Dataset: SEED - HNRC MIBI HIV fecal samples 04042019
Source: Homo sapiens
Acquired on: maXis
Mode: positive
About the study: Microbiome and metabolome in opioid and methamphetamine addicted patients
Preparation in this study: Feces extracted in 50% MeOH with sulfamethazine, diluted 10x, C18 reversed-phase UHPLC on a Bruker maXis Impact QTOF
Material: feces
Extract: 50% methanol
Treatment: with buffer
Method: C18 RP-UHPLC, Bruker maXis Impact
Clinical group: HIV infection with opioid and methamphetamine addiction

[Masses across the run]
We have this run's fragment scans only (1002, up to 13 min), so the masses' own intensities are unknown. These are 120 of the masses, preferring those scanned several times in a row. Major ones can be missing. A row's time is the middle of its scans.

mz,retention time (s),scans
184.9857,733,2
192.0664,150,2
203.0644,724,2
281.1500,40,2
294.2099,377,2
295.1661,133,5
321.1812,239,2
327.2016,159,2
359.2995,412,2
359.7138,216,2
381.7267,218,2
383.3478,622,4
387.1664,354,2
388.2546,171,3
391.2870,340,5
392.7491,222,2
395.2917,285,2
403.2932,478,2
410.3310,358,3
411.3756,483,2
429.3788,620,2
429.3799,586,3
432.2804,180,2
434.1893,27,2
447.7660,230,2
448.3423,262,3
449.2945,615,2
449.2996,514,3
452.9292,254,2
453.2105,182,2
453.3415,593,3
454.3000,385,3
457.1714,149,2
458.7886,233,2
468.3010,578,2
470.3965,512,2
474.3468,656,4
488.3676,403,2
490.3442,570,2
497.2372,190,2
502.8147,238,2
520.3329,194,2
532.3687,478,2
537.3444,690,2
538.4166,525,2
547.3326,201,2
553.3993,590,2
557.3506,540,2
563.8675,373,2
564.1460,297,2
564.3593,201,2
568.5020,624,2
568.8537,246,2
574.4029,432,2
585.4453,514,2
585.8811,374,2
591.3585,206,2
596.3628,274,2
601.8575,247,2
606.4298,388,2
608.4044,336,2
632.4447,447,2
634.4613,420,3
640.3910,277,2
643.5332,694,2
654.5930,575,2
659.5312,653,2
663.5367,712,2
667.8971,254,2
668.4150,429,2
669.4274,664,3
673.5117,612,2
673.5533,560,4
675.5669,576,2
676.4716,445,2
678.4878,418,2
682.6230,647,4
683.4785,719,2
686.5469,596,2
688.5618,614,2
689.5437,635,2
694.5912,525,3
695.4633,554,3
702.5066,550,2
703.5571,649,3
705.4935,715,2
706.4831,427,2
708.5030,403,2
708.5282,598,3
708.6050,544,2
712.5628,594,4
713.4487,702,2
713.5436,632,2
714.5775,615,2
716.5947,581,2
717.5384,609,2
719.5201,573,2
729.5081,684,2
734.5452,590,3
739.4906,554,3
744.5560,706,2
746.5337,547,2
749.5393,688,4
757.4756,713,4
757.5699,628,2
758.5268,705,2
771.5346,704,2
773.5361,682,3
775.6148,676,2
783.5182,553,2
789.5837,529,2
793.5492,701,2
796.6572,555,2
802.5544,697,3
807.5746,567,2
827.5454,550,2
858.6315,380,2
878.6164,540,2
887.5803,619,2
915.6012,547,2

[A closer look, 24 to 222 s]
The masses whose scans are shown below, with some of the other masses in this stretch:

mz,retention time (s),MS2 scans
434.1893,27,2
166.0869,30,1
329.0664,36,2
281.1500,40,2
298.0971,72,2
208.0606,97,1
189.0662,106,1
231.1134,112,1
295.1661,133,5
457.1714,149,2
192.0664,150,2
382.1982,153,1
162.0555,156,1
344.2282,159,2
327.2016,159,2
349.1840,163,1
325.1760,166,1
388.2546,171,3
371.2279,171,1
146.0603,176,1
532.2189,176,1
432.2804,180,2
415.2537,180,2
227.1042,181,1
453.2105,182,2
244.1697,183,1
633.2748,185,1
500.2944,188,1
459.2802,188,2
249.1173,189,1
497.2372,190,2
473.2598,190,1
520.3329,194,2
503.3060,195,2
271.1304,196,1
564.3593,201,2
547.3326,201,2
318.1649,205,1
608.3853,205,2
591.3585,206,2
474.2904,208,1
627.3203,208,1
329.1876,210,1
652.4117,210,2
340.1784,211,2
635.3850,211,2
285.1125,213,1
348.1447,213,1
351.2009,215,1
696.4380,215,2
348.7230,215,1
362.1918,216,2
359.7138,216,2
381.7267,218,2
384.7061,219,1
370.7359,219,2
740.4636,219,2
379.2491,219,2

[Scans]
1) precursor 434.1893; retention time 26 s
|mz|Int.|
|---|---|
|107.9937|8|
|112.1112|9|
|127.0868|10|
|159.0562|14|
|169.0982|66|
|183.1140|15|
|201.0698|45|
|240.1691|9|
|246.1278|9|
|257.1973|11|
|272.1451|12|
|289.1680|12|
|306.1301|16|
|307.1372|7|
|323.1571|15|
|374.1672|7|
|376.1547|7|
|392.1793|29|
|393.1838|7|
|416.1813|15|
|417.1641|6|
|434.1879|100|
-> Likely formula C17H31N5O4S2 ([M+H]+, ion C17H32N5O4S2+). A better scan would help confirm this. Estimated probability 0.81.
Peaks:
- 107.9937: C2H6NS2+
- 112.1112: C7H14N+
- 127.0868: C6H11N2O+
- 159.0562: C9H7N2O+
- 169.0982: C8H13N2O2+
- 183.1140: C9H15N2O2+
- 240.1691: C7H22N5O4+
- 246.1278: C10H20N3O2S+
- 257.1973: C12H25N4O2+
- 374.1672: C15H28N5O2S2+ (loss of C2H4O2)
- 392.1793: C15H30N5O3S2+ (loss of C2H2O)
- 416.1813: C17H30N5O3S2+ (loss of H2O)
- 417.1641: C17H29N4O4S2+ (loss of NH3)
- 434.1879: precursor

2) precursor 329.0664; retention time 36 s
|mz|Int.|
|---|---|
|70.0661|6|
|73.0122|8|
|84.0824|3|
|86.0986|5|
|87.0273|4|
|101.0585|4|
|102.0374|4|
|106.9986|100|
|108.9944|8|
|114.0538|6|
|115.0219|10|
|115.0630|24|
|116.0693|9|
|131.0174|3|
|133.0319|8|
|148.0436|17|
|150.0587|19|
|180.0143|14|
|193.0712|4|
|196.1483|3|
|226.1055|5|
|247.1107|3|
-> Likely formula C10H20N2O4S3 ([M+H]+, ion C10H21N2O4S3+). Estimated probability 0.90. Class: Carboxylic acids and derivatives.
Chance of each structure for C10H20N2O4S3 [M+H]+:
- CC(C)(SSSC(C)(C)C(N)C(=O)O)C(N)C(=O)O: 0.45
- CC(C)(S)C(NSNC(C(=O)O)C(C)(C)S)C(=O)O (in silico): 0.06
- none of these: 0.49
Peaks:
- 70.0661: C4H8N+
- 73.0122: C3H5S+
- 87.0273: C4H7S+
- 101.0585: C5H9O2+
- 102.0374: C4H8NS+
- 106.9986: C3H7S2+
- 108.9944: C2H5O3S+
- 115.0219: C5H7OS+
- 133.0319: C5H9O2S+
- 148.0436: C5H10NO2S+
- 150.0587: C5H12NO2S+
- 180.0143: C5H10NO2S2+

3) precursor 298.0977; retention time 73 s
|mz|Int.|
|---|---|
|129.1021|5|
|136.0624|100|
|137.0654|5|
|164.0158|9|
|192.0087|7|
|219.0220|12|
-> [M+H]+ of C11H15N5O3S; a weak lead is 5'-methylthioadenosine, CSCC1OC(n2cnc3c(N)ncnc32)C(O)C1O or something close to it. A better scan would help confirm this. Estimated probability 0.61.
Chance of each structure for C11H15N5O3S [M+H]+:
- 5'-methylthioadenosine, CSCC1OC(n2cnc3c(N)ncnc32)C(O)C1O: 0.31
- none of these: 0.69
Peaks:
- 129.1021: C6H13N2O+
- 136.0624: C5H6N5+
- 219.0220: C10H7N2O2S+

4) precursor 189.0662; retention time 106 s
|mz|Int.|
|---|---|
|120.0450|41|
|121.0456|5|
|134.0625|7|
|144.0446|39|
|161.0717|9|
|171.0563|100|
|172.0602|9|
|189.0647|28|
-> Likely formula C10H8N2O2 ([M+H]+, ion C10H9N2O2+). Estimated probability 0.92.
Peaks:
- 120.0450: C7H6NO+ (loss of C3H3NO)
- 144.0446: C9H6NO+ (loss of CH3NO)
- 161.0717: C9H9N2O+ (loss of CO)
- 171.0563: C10H7N2O+ (loss of H2O)
- 189.0647: precursor

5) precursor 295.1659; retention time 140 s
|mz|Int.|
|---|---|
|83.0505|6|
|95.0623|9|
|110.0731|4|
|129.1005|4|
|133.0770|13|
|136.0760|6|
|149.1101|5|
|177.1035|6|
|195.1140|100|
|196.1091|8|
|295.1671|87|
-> Best ion formula, uncertain: C15H23N2O4+. Estimated probability 0.61.
Peaks:
- 83.0505: C5H7O+
- 133.0770: C8H9N2+
- 136.0760: C8H10NO+
- 177.1035: C10H13N2O+
- 195.1140: C10H15N2O2+
- 295.1671: precursor

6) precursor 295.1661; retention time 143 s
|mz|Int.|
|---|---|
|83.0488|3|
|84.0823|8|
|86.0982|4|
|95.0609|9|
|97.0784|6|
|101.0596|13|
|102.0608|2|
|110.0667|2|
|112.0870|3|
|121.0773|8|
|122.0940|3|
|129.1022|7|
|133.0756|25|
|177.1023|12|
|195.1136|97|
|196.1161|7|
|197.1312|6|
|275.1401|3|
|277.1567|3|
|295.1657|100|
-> Ion formula C15H23N2O4+; adduct and structure open. Estimated probability 1.00.
Peaks:
- 84.0823: C5H10N+
- 86.0982: C5H12N+
- 95.0609: C5H7N2+
- 101.0596: C5H9O2+
- 121.0773: C7H9N2+
- 129.1022: C6H13N2O+
- 133.0756: C8H9N2+
- 177.1023: C10H13N2O+
- 195.1136: C10H15N2O2+
- 295.1657: precursor

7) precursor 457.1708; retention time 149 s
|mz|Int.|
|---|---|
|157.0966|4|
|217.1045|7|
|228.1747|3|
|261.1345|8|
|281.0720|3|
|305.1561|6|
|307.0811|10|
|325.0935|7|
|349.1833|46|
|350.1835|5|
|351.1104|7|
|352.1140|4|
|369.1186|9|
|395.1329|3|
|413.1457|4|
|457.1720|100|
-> [M+Na]+ of C16H34O11S, probably O=S(=O)(O)CCOCCOCCOCCOCCOCCOCCOCCO. Estimated probability 0.76. Class: Organic sulfonic acids and derivatives.
Chance of each structure for C16H34O11S [M+Na]+:
- O=S(=O)(O)CCOCCOCCOCCOCCOCCOCCOCCO: 0.76
- none of these: 0.24
Peaks:
- 305.1561: C12H26NaO7+
- 349.1833: C14H30NaO8+
- 369.1186: C12H26NaO9S+ (loss of C4H8O2)
- 395.1329: C14H28NaO9S+ (loss of C2H6O2)
- 457.1720: precursor

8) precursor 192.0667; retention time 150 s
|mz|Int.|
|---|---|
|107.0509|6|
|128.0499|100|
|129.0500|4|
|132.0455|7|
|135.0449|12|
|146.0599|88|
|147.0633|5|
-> [M+H]+ of C10H9NO3, probably (2-oxo-2,3-dihydro-1H-indol-3-yl)acetic acid, O=C(O)CC1C(O)=Nc2ccccc21. Estimated probability 0.80. Class: Indoles and derivatives. A better scan would help confirm this.
Chance of each structure for C10H9NO3 [M+H]+:
- (2-oxo-2,3-dihydro-1H-indol-3-yl)acetic acid, O=C(O)CC1C(O)=Nc2ccccc21: 0.80
- none of these: 0.20
Peaks:
- 107.0509: C7H7O+ (loss of C3H3NO2)
- 128.0499: C9H6N+ (loss of CH2O2 + H2O)
- 132.0455: C8H6NO+ (*C1C(O)=Nc2ccccc21)
- 135.0449: C8H7O2+ (loss of C2H3NO)
- 146.0599: C9H8NO+ (loss of CH2O2)

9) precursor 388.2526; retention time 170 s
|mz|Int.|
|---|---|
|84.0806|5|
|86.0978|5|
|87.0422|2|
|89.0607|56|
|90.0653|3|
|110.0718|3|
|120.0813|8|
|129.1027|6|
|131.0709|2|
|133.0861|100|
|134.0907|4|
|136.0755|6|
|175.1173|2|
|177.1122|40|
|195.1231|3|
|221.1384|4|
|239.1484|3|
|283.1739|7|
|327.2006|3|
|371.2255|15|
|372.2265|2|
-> [M+NH4]+ of C16H34O9, probably Octaethylene glycol, OCCOCCOCCOCCOCCOCCOCCOCCO. Estimated probability 0.87. Class: Organooxygen compounds.
Chance of each structure for C16H34O9 [M+NH4]+:
- Octaethylene glycol, OCCOCCOCCOCCOCCOCCOCCOCCO: 0.87
- none of these: 0.13
Peaks:
- 89.0607: C4H9O2+ (*CCOCCO)
- 133.0861: C6H13O3+ (*CCOCCOCCO)
- 177.1122: C8H17O4+ (*CCOCCOCCOCCO)
- 283.1739: C12H27O7+ (*OCCOCCOCCOCCOCCOCCO)
- 371.2255: C16H35O9+ (loss of NH3)

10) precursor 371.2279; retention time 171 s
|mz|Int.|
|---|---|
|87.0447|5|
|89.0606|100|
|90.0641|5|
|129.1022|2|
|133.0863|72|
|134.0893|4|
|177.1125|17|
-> Appears at about the same time as scan 9, and together they fit one molecule, C16H34O9, as [M+NH4]+ there and [M+H]+ here. [M+H]+ of C16H34O9: Octaethylene glycol, OCCOCCOCCOCCOCCOCCOCCOCCO. Estimated probability 0.92. Class: Organooxygen compounds.
Chance of each structure for C16H34O9 [M+H]+:
- Octaethylene glycol, OCCOCCOCCOCCOCCOCCOCCOCCO: 0.92
- none of these: 0.08
Peaks:
- 87.0447: C4H7O2+
- 89.0606: C4H9O2+ (*CCOCCO)
- 133.0863: C6H13O3+ (*CCOCCOCCO)
- 177.1125: C8H17O4+ (*CCOCCOCCOCCO)

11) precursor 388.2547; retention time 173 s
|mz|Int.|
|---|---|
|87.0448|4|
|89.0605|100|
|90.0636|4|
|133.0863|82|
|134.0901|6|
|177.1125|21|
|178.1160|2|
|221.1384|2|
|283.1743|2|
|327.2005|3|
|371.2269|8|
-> [M+NH4]+ of C16H34O9, probably Octaethylene glycol, OCCOCCOCCOCCOCCOCCOCCOCCO. Estimated probability 0.89. Class: Organooxygen compounds.
Chance of each structure for C16H34O9 [M+NH4]+:
- Octaethylene glycol, OCCOCCOCCOCCOCCOCCOCCOCCO: 0.89
- none of these: 0.11
Peaks:
- 89.0605: C4H9O2+ (*CCOCCO)
- 133.0863: C6H13O3+ (*CCOCCOCCO)
- 177.1125: C8H17O4+ (*CCOCCOCCOCCO)
- 371.2269: C16H35O9+ (loss of NH3)

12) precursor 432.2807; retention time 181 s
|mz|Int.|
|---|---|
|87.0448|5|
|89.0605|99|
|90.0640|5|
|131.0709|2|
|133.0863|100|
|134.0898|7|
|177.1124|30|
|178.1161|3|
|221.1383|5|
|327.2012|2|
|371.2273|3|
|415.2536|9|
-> [M+NH4]+ of C18H38O10, probably Nonaethylene glycol, OCCOCCOCCOCCOCCOCCOCCOCCOCCO. Estimated probability 0.88. Class: Organooxygen compounds.
Chance of each structure for C18H38O10 [M+NH4]+:
- Nonaethylene glycol, OCCOCCOCCOCCOCCOCCOCCOCCOCCO: 0.88
- none of these: 0.12
Peaks:
- 87.0448: C4H7O2+
- 89.0605: C4H9O2+ (*CCOCCO)
- 133.0863: C6H13O3+ (*CCOCCOCCO)
- 177.1124: C8H17O4+ (*CCOCCOCCOCCO)
- 221.1383: C10H21O5+ (*CCOCCOCCOCCOCCO)
- 415.2536: C18H39O10+ (loss of NH3)

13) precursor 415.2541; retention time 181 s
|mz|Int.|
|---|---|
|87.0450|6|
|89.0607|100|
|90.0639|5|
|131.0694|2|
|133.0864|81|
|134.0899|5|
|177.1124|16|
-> Comes out with scan 12, and together they fit one molecule, C18H38O10, as [M+NH4]+ there and [M+H]+ here. That would make the ion C18H39O10+.
Peaks:
- 87.0450: C4H7O2+
- 89.0607: C4H9O2+
- 133.0864: C6H13O3+
- 177.1124: C8H17O4+

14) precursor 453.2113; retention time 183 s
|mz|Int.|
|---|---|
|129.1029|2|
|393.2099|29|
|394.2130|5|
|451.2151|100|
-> Comes out with scan 12, and together they fit one molecule, C18H38O10, as [M+NH4]+ there and [M+K]+ here. The ion is then C18H38KO10+.

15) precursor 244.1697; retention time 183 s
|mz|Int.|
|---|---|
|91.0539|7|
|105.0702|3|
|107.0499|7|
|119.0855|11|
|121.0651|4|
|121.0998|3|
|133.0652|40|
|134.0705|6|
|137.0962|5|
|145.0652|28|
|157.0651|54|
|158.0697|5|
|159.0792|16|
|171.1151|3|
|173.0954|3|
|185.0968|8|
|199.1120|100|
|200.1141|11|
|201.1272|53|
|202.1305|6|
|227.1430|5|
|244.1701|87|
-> Ion formula C16H22NO+; adduct and structure open. Estimated probability 1.00. Class: Morphinans.
Peaks:
- 91.0539: C7H7+
- 107.0499: C7H7O+
- 119.0855: C9H11+
- 121.0651: C8H9O+
- 133.0652: C9H9O+
- 137.0962: C9H13O+
- 145.0652: C10H9O+ (loss of C6H13N)
- 157.0651: C11H9O+ (loss of C5H13N)
- 185.0968: C13H13O+ (loss of C3H9N)
- 199.1120: C14H15O+ (loss of C2H7N)
- 201.1272: C14H17O+ (loss of C2H5N)
- 227.1430: C16H19O+ (loss of NH3)
- 244.1701: precursor

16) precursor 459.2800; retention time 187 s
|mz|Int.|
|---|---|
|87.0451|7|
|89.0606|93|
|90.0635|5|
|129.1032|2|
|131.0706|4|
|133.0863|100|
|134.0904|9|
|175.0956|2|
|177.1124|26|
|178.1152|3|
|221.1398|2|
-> [M+H]+ of C20H42O11. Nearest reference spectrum decaethylene glycol, OCCOCCOCCOCCOCCOCCOCCOCCOCCOCCO; the fit is partial, so an isomer is as likely. Class: Organooxygen compounds.
Peaks:
- 87.0451: C4H7O2+
- 89.0606: C4H9O2+
- 131.0706: C6H11O3+
- 133.0863: C6H13O3+
- 175.0956: C8H15O4+
- 177.1124: C8H17O4+
- 221.1398: C10H21O5+

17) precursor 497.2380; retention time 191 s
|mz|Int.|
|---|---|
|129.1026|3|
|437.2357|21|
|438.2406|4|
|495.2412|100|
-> Elutes with scan 16, and the two masses fit one molecule, C20H42O11, as [M+H]+ there and [M+K]+ here. So this ion is probably C20H42KO11+.

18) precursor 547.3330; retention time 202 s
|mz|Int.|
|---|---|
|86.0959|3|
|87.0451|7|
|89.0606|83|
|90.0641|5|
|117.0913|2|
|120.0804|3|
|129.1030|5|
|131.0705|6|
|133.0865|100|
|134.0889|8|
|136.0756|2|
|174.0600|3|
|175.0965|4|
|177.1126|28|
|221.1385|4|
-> [M+H]+ of C24H50O13; best candidate, uncertain: dodecaethylene glycol, OCCOCCOCCOCCOCCOCCOCCOCCOCCOCCOCCOCCO. Estimated probability 0.69. Class: Organooxygen compounds.
Chance of each structure for C24H50O13 [M+H]+:
- dodecaethylene glycol, OCCOCCOCCOCCOCCOCCOCCOCCOCCOCCOCCOCCO: 0.69
- none of these: 0.31
Peaks:
- 87.0451: C4H7O2+
- 89.0606: C4H9O2+
- 131.0705: C6H11O3+
- 133.0865: C6H13O3+
- 175.0965: C8H15O4+
- 177.1126: C8H17O4+
- 221.1385: C10H21O5+

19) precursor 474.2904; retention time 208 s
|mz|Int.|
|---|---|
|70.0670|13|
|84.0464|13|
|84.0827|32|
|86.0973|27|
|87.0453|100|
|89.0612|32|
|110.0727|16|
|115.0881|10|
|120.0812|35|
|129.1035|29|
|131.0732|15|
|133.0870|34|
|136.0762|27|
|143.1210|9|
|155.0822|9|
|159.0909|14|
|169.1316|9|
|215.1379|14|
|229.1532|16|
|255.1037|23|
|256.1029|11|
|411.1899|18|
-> Small ions: 120.0812 C8H10N+, 115.0881 C5H11N2O+, 89.0612 C4H9O2+, 87.0453 C4H7O2+, 86.0973 C5H12N+.

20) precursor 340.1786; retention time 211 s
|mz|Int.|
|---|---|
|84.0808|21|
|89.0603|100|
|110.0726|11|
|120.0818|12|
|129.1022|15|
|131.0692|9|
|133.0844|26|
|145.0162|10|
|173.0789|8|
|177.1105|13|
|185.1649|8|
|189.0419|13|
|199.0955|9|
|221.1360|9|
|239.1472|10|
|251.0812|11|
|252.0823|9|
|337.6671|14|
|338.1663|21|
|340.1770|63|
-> Best ion formula, uncertain: C14H30NO6S+. A better scan would help confirm this. Estimated probability 0.74.
Peaks:
- 84.0808: C5H10N+
- 89.0603: C4H9O2+
- 120.0818: C8H10N+
- 131.0692: C6H11O3+
- 340.1770: precursor

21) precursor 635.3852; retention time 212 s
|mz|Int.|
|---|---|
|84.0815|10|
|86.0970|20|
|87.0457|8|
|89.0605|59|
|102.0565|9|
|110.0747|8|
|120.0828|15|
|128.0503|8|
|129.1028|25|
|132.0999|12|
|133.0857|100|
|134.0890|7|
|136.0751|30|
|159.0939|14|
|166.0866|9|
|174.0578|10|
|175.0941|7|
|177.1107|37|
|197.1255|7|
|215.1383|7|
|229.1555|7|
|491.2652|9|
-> Small ions: 128.0503 C9H6N+, 102.0565 C4H8NO2+, 89.0605 C4H9O2+, 87.0457 C4H7O2+, 86.0970 C5H12N+, 84.0815 C5H10N+.

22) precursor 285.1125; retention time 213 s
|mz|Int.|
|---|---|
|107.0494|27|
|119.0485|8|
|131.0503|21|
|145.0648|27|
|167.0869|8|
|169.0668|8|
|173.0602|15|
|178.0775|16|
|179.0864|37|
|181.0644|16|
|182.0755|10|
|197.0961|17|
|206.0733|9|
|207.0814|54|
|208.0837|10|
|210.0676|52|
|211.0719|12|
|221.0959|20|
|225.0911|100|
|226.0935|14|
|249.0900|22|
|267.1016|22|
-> Ion formula C17H17O4+; adduct and structure open. Estimated probability 1.00.
Peaks:
- 107.0494: C7H7O+
- 119.0485: C8H7O+
- 131.0503: C9H7O+
- 145.0648: C10H9O+
- 167.0869: C13H11+
- 169.0668: C12H9O+
- 173.0602: C11H9O2+
- 179.0864: C14H11+
- 181.0644: C13H9O+
- 197.0961: C14H13O+ (loss of C3H4O3)
- 207.0814: C15H11O+ (loss of C2H6O3)
- 221.0959: C16H13O+ (loss of CH2O2 + H2O)
- 225.0911: C15H13O2+ (loss of C2H4O2)
- 249.0900: C17H13O2+ (loss of 2 H2O)
- 267.1016: C17H15O3+ (loss of H2O)

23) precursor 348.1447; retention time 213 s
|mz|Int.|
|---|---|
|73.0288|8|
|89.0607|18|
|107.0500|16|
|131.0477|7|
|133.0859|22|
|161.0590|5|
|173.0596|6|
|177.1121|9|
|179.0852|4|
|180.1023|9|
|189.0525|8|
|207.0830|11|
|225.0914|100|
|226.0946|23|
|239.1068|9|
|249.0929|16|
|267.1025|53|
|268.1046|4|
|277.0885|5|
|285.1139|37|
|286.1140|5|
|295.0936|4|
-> Likely formula C18H18O6 ([M+NH4]+, ion C18H22NO6+). Estimated probability 0.93.
Peaks:
- 73.0288: C3H5O2+
- 89.0607: C4H9O2+
- 107.0500: C7H7O+
- 133.0859: C6H13O3+
- 161.0590: C10H9O2+
- 173.0596: C11H9O2+
- 177.1121: C8H17O4+
- 180.1023: C10H14NO2+
- 207.0830: C15H11O+
- 225.0914: C15H13O2+
- 239.1068: C16H15O2+
- 249.0929: C17H13O2+
- 267.1025: C17H15O3+
- 277.0885: C18H13O3+
- 285.1139: C17H17O4+ (loss of CH5NO2)

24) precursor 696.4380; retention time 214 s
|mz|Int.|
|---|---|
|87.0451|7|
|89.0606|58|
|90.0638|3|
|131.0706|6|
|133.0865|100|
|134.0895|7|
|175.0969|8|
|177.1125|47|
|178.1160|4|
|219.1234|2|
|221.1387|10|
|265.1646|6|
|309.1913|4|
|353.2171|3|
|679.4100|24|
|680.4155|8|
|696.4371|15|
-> [M+NH4]+ of C30H62O16, probably HO-PEG15-OH, OCCOCCOCCOCCOCCOCCOCCOCCOCCOCCOCCOCCOCCOCCOCCO. Estimated probability 0.76. Class: Organooxygen compounds.
Chance of each structure for C30H62O16 [M+NH4]+:
- HO-PEG15-OH, OCCOCCOCCOCCOCCOCCOCCOCCOCCOCCOCCOCCOCCOCCOCCO: 0.76
- none of these: 0.24
Peaks:
- 87.0451: C4H7O2+
- 89.0606: C4H9O2+ (*CCOCCO)
- 131.0706: C6H11O3+
- 133.0865: C6H13O3+ (*CCOCCOCCO)
- 175.0969: C8H15O4+
- 177.1125: C8H17O4+ (*CCOCCOCCOCCO)
- 221.1387: C10H21O5+ (*CCOCCOCCOCCOCCO)
- 265.1646: C12H25O6+ (*CCOCCOCCOCCOCCOCCO)
- 309.1913: C14H29O7+ (*CCOCCOCCOCCOCCOCCOCCO)
- 679.4100: C30H63O16+ (loss of NH3)
- 696.4371: precursor

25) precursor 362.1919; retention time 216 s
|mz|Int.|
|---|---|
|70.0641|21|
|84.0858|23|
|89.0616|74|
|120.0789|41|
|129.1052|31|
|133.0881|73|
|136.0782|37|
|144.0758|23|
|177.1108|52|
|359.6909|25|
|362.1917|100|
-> Best ion formula, uncertain: C15H28N3O7+. This spectrum alone may not be enough to confirm it. Estimated probability 0.60.
Chance of each structure for C15H27N3O7 [M+H]+:
- Ile-Glu-Thr, CCC(C)C(N)C(=O)NC(CCC(=O)O)C(=O)NC(C(=O)O)C(C)O: 0.14
- Leu-Glu-Thr, CC(C)CC(N)C(=O)NC(CCC(=O)O)C(=O)NC(C(=O)O)C(C)O: 0.03
- none of these: 0.83
Peaks:
- 70.0641: C4H8N+
- 144.0758: C5H10N3O2+
- 362.1917: precursor

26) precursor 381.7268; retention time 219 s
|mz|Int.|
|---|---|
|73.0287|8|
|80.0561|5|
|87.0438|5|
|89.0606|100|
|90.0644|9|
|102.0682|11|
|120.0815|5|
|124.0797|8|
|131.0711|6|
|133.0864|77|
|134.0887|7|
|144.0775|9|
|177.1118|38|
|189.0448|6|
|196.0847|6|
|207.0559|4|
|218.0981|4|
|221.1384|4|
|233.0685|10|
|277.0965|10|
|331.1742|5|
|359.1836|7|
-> Small ions: 89.0606 C4H9O2+, 87.0438 C4H7O2+, 73.0287 C3H5O2+.

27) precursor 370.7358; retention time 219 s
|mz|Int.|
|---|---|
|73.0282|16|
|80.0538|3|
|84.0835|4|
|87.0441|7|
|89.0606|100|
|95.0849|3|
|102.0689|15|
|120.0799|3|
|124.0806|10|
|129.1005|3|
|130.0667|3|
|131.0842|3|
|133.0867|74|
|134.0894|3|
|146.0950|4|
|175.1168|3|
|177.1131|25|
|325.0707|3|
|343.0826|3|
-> Small ions: 89.0606 C4H9O2+, 87.0441 C4H7O2+, 73.0282 C3H5O2+.

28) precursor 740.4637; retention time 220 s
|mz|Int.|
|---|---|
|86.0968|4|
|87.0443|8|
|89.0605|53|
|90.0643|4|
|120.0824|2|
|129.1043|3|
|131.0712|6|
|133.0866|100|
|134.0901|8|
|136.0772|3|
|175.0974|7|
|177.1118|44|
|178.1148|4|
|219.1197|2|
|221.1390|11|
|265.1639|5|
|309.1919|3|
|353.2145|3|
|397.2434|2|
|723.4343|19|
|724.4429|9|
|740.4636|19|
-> [M+NH4]+ of C32H66O17; best candidate, uncertain: HO-PEG16-OH, OCCOCCOCCOCCOCCOCCOCCOCCOCCOCCOCCOCCOCCOCCOCCOCCO. Estimated probability 0.68. Class: Organooxygen compounds.
Chance of each structure for C32H66O17 [M+NH4]+:
- HO-PEG16-OH, OCCOCCOCCOCCOCCOCCOCCOCCOCCOCCOCCOCCOCCOCCOCCOCCO: 0.68
- none of these: 0.32
Peaks:
- 87.0443: C4H7O2+
- 89.0605: C4H9O2+
- 131.0712: C6H11O3+
- 133.0866: C6H13O3+
- 175.0974: C8H15O4+
- 177.1118: C8H17O4+
- 221.1390: C10H21O5+
- 265.1639: C12H25O6+
- 723.4343: C32H67O17+ (loss of NH3)
- 740.4636: precursor

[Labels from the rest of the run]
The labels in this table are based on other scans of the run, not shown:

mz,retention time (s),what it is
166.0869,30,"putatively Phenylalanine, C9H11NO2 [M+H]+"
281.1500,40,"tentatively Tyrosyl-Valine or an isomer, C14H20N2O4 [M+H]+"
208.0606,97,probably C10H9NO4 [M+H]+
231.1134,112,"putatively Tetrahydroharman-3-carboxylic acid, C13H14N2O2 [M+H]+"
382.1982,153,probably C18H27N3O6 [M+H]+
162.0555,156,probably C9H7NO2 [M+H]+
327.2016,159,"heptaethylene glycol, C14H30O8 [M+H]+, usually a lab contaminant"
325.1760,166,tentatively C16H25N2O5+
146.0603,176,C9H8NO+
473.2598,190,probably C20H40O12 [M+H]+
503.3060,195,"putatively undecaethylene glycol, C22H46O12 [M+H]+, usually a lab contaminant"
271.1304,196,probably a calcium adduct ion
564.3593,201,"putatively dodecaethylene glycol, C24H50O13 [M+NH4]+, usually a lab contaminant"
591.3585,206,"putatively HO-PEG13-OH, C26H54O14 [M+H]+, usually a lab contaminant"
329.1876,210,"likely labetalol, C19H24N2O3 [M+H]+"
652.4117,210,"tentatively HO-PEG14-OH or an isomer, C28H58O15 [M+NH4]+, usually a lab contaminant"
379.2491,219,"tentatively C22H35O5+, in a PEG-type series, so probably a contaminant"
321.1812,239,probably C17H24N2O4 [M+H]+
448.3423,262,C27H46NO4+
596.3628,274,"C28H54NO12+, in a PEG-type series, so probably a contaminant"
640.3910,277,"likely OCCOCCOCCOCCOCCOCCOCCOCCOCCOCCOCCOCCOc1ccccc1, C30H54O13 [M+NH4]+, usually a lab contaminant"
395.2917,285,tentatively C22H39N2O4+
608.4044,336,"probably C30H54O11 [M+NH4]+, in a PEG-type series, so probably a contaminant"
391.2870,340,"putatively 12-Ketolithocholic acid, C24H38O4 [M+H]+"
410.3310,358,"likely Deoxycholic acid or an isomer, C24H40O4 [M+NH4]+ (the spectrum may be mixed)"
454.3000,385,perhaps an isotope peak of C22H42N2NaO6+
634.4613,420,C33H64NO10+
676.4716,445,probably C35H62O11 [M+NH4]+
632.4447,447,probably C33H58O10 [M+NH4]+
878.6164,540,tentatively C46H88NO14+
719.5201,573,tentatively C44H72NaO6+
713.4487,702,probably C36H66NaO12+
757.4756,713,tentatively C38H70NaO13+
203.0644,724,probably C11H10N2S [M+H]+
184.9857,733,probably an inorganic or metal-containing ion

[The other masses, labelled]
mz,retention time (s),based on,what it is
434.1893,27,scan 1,probably C17H31N5O4S2 [M+H]+
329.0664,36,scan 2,probably C10H20N2O4S3 [M+H]+
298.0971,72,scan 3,"tentatively 5'-methylthioadenosine or an isomer, C11H15N5O3S [M+H]+"
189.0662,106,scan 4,probably C10H8N2O2 [M+H]+
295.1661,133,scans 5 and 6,tentatively C15H23N2O4+
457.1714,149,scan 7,"likely O=S(=O)(O)CCOCCOCCOCCOCCOCCOCCOCCO, C16H34O11S [M+Na]+, usually a lab contaminant"
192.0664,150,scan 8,"likely (2-oxo-2,3-dihydro-1H-indol-3-yl)acetic acid, C10H9NO3 [M+H]+"
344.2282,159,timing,"probably [M+NH4]+ of the molecule that gives 327.2016 (heptaethylene glycol), usually a lab contaminant"
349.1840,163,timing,"probably [M+Na]+ of the molecule that gives 327.2016 (heptaethylene glycol), usually a lab contaminant"
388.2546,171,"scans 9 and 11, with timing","probably [M+NH4]+ of the molecule that gives 371.2279 (Octaethylene glycol), usually a lab contaminant"
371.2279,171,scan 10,"Octaethylene glycol, C16H34O9 [M+H]+, usually a lab contaminant"
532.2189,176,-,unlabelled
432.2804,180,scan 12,"likely Nonaethylene glycol, C18H38O10 [M+NH4]+, usually a lab contaminant"
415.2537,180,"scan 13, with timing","probably [M+H]+ of the molecule that gives 432.2804 (likely Nonaethylene glycol), usually a lab contaminant"
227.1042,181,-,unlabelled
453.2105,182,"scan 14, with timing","probably [M+K]+ of the molecule that gives 432.2804 (likely Nonaethylene glycol), usually a lab contaminant"
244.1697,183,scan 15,C16H22NO+
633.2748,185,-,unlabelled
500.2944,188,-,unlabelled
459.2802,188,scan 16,"tentatively decaethylene glycol or an isomer, C20H42O11 [M+H]+, usually a lab contaminant"
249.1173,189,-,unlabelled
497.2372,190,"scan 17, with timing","probably [M+K]+ of the molecule that gives 459.2802 (tentatively decaethylene glycol or an isomer), usually a lab contaminant"
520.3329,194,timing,"probably [M+NH4]+ of the molecule that gives 503.3060 (putatively undecaethylene glycol), usually a lab contaminant"
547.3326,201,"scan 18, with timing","probably [M+H]+ of the molecule that gives 564.3593 (putatively dodecaethylene glycol), usually a lab contaminant"
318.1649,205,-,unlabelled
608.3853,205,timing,"probably [M+NH4]+ of the molecule that gives 591.3585 (putatively HO-PEG13-OH), usually a lab contaminant"
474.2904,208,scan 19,unlabelled
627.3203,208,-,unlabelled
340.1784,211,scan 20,tentatively C14H30NO6S+
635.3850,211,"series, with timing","probably [M+H]+ of the molecule that gives 652.4117 (tentatively HO-PEG14-OH or an isomer), usually a lab contaminant"
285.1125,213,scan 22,C17H17O4+
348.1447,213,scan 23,probably C18H18O6 [M+NH4]+
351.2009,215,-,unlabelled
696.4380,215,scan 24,"likely HO-PEG15-OH, C30H62O16 [M+NH4]+, usually a lab contaminant"
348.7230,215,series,"probably a PEG-type polymer or detergent, one of a series with steps of C2H4O"
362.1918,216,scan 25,tentatively C15H28N3O7+
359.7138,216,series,"probably a PEG-type polymer or detergent, one of a series with steps of C2H4O"
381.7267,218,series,"probably a PEG-type polymer or detergent, one of a series with steps of C2H4O"
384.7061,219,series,"probably a PEG-type polymer or detergent, one of a series with steps of C2H4O"
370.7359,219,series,"probably a PEG-type polymer or detergent, one of a series with steps of C2H4O"
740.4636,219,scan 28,"tentatively HO-PEG16-OH, C32H66O17 [M+NH4]+, usually a lab contaminant"
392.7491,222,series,"probably a PEG-type polymer or detergent, one of a series with steps of C2H4O"
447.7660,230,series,"probably a PEG-type polymer or detergent, one of a series with steps of C2H4O"
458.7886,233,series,"probably a PEG-type polymer or detergent, one of a series with steps of C2H4O"
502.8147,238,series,"probably a PEG-type polymer or detergent, one of a series with steps of C2H4O"
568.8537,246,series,"probably a PEG-type polymer or detergent, one of a series with steps of C2H4O"
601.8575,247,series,"probably a PEG-type polymer or detergent, one of a series with steps of C2H4O"
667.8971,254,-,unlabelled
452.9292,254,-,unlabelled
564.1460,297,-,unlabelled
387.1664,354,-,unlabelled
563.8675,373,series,"probably a PEG-type polymer or detergent, one of a series with steps of C2H4O"
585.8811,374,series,"probably a PEG-type polymer or detergent, one of a series with steps of C2H4O"
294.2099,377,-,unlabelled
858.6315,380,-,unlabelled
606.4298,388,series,"probably a PEG-type polymer or detergent, one of a series with steps of C2H4O"
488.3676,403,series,"probably a PEG-type polymer or detergent, one of a series with steps of C2H4O"
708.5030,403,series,"probably a PEG-type polymer or detergent, one of a series with steps of C2H4O"
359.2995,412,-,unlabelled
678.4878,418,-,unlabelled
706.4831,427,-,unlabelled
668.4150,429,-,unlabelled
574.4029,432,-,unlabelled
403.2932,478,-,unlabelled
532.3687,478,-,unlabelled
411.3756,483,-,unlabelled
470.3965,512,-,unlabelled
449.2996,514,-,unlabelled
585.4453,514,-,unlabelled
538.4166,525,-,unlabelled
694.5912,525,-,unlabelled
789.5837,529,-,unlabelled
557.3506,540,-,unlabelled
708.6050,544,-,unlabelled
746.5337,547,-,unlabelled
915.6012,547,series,"probably a PEG-type polymer or detergent, one of a series with steps of C2H4O"
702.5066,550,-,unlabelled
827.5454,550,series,"probably a PEG-type polymer or detergent, one of a series with steps of C2H4O"
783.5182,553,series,"probably a PEG-type polymer or detergent, one of a series with steps of C2H4O"
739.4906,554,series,"probably a PEG-type polymer or detergent, one of a series with steps of C2H4O"
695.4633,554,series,"probably a PEG-type polymer or detergent, one of a series with steps of C2H4O"
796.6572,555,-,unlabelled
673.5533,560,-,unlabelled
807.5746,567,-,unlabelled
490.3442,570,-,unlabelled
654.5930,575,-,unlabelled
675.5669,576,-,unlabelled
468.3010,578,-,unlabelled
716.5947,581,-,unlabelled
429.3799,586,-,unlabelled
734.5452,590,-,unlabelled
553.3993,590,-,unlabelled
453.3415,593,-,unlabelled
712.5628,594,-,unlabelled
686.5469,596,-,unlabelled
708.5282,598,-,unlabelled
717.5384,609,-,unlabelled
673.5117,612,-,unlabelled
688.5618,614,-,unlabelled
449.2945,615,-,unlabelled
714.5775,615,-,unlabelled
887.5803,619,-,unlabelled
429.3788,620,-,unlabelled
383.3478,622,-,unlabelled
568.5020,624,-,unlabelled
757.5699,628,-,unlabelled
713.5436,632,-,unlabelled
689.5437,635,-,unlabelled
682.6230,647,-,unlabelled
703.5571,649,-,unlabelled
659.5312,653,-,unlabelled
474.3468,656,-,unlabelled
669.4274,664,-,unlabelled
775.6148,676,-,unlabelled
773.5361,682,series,"probably a PEG-type polymer or detergent, one of a series with steps of C2H4O"
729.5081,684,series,"probably a PEG-type polymer or detergent, one of a series with steps of C2H4O"
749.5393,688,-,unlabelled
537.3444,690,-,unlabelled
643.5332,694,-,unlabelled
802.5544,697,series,"probably a PEG-type polymer or detergent, one of a series with steps of C2H4O"
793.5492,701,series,"probably a PEG-type polymer or detergent, one of a series with steps of C2H4O"
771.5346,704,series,"probably a PEG-type polymer or detergent, one of a series with steps of C2H4O"
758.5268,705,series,"probably a PEG-type polymer or detergent, one of a series with steps of C2H4O"
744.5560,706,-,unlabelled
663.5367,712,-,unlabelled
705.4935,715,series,"probably a PEG-type polymer or detergent, one of a series with steps of C2H4O"
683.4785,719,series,"probably a PEG-type polymer or detergent, one of a series with steps of C2H4O"

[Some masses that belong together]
- At 159 s, 3 masses probably come from one molecule, heptaethylene glycol (C14H30O8), usually a lab contaminant: 327.2016 [M+H]+, 349.1840 [M+Na]+ and 344.2282 [M+NH4]+.
- At 171 s, 2 masses probably come from one molecule, Octaethylene glycol (C16H34O9), usually a lab contaminant: 371.2279 [M+H]+ and 388.2546 [M+NH4]+.
- At 180 s, 3 masses probably come from one molecule, likely Nonaethylene glycol (C18H38O10), usually a lab contaminant: 432.2804 [M+NH4]+, 415.2537 [M+H]+ and 453.2105 [M+K]+.
- At 188 s, 2 masses probably come from one molecule, tentatively decaethylene glycol or an isomer (C20H42O11), usually a lab contaminant: 459.2802 [M+H]+ and 497.2372 [M+K]+.
- At 195 s, 2 masses probably come from one molecule, putatively undecaethylene glycol (C22H46O12), usually a lab contaminant: 503.3060 [M+H]+ and 520.3329 [M+NH4]+.
- At 201 s, 2 masses probably come from one molecule, putatively dodecaethylene glycol (C24H50O13), usually a lab contaminant: 564.3593 [M+NH4]+ and 547.3326 [M+H]+.
- At 206 s, 2 masses probably come from one molecule, putatively HO-PEG13-OH (C26H54O14), usually a lab contaminant: 591.3585 [M+H]+ and 608.3853 [M+NH4]+.
- At 210 s, 2 masses probably come from one molecule, tentatively HO-PEG14-OH or an isomer (C28H58O15), usually a lab contaminant: 652.4117 [M+NH4]+ and 635.3850 [M+H]+.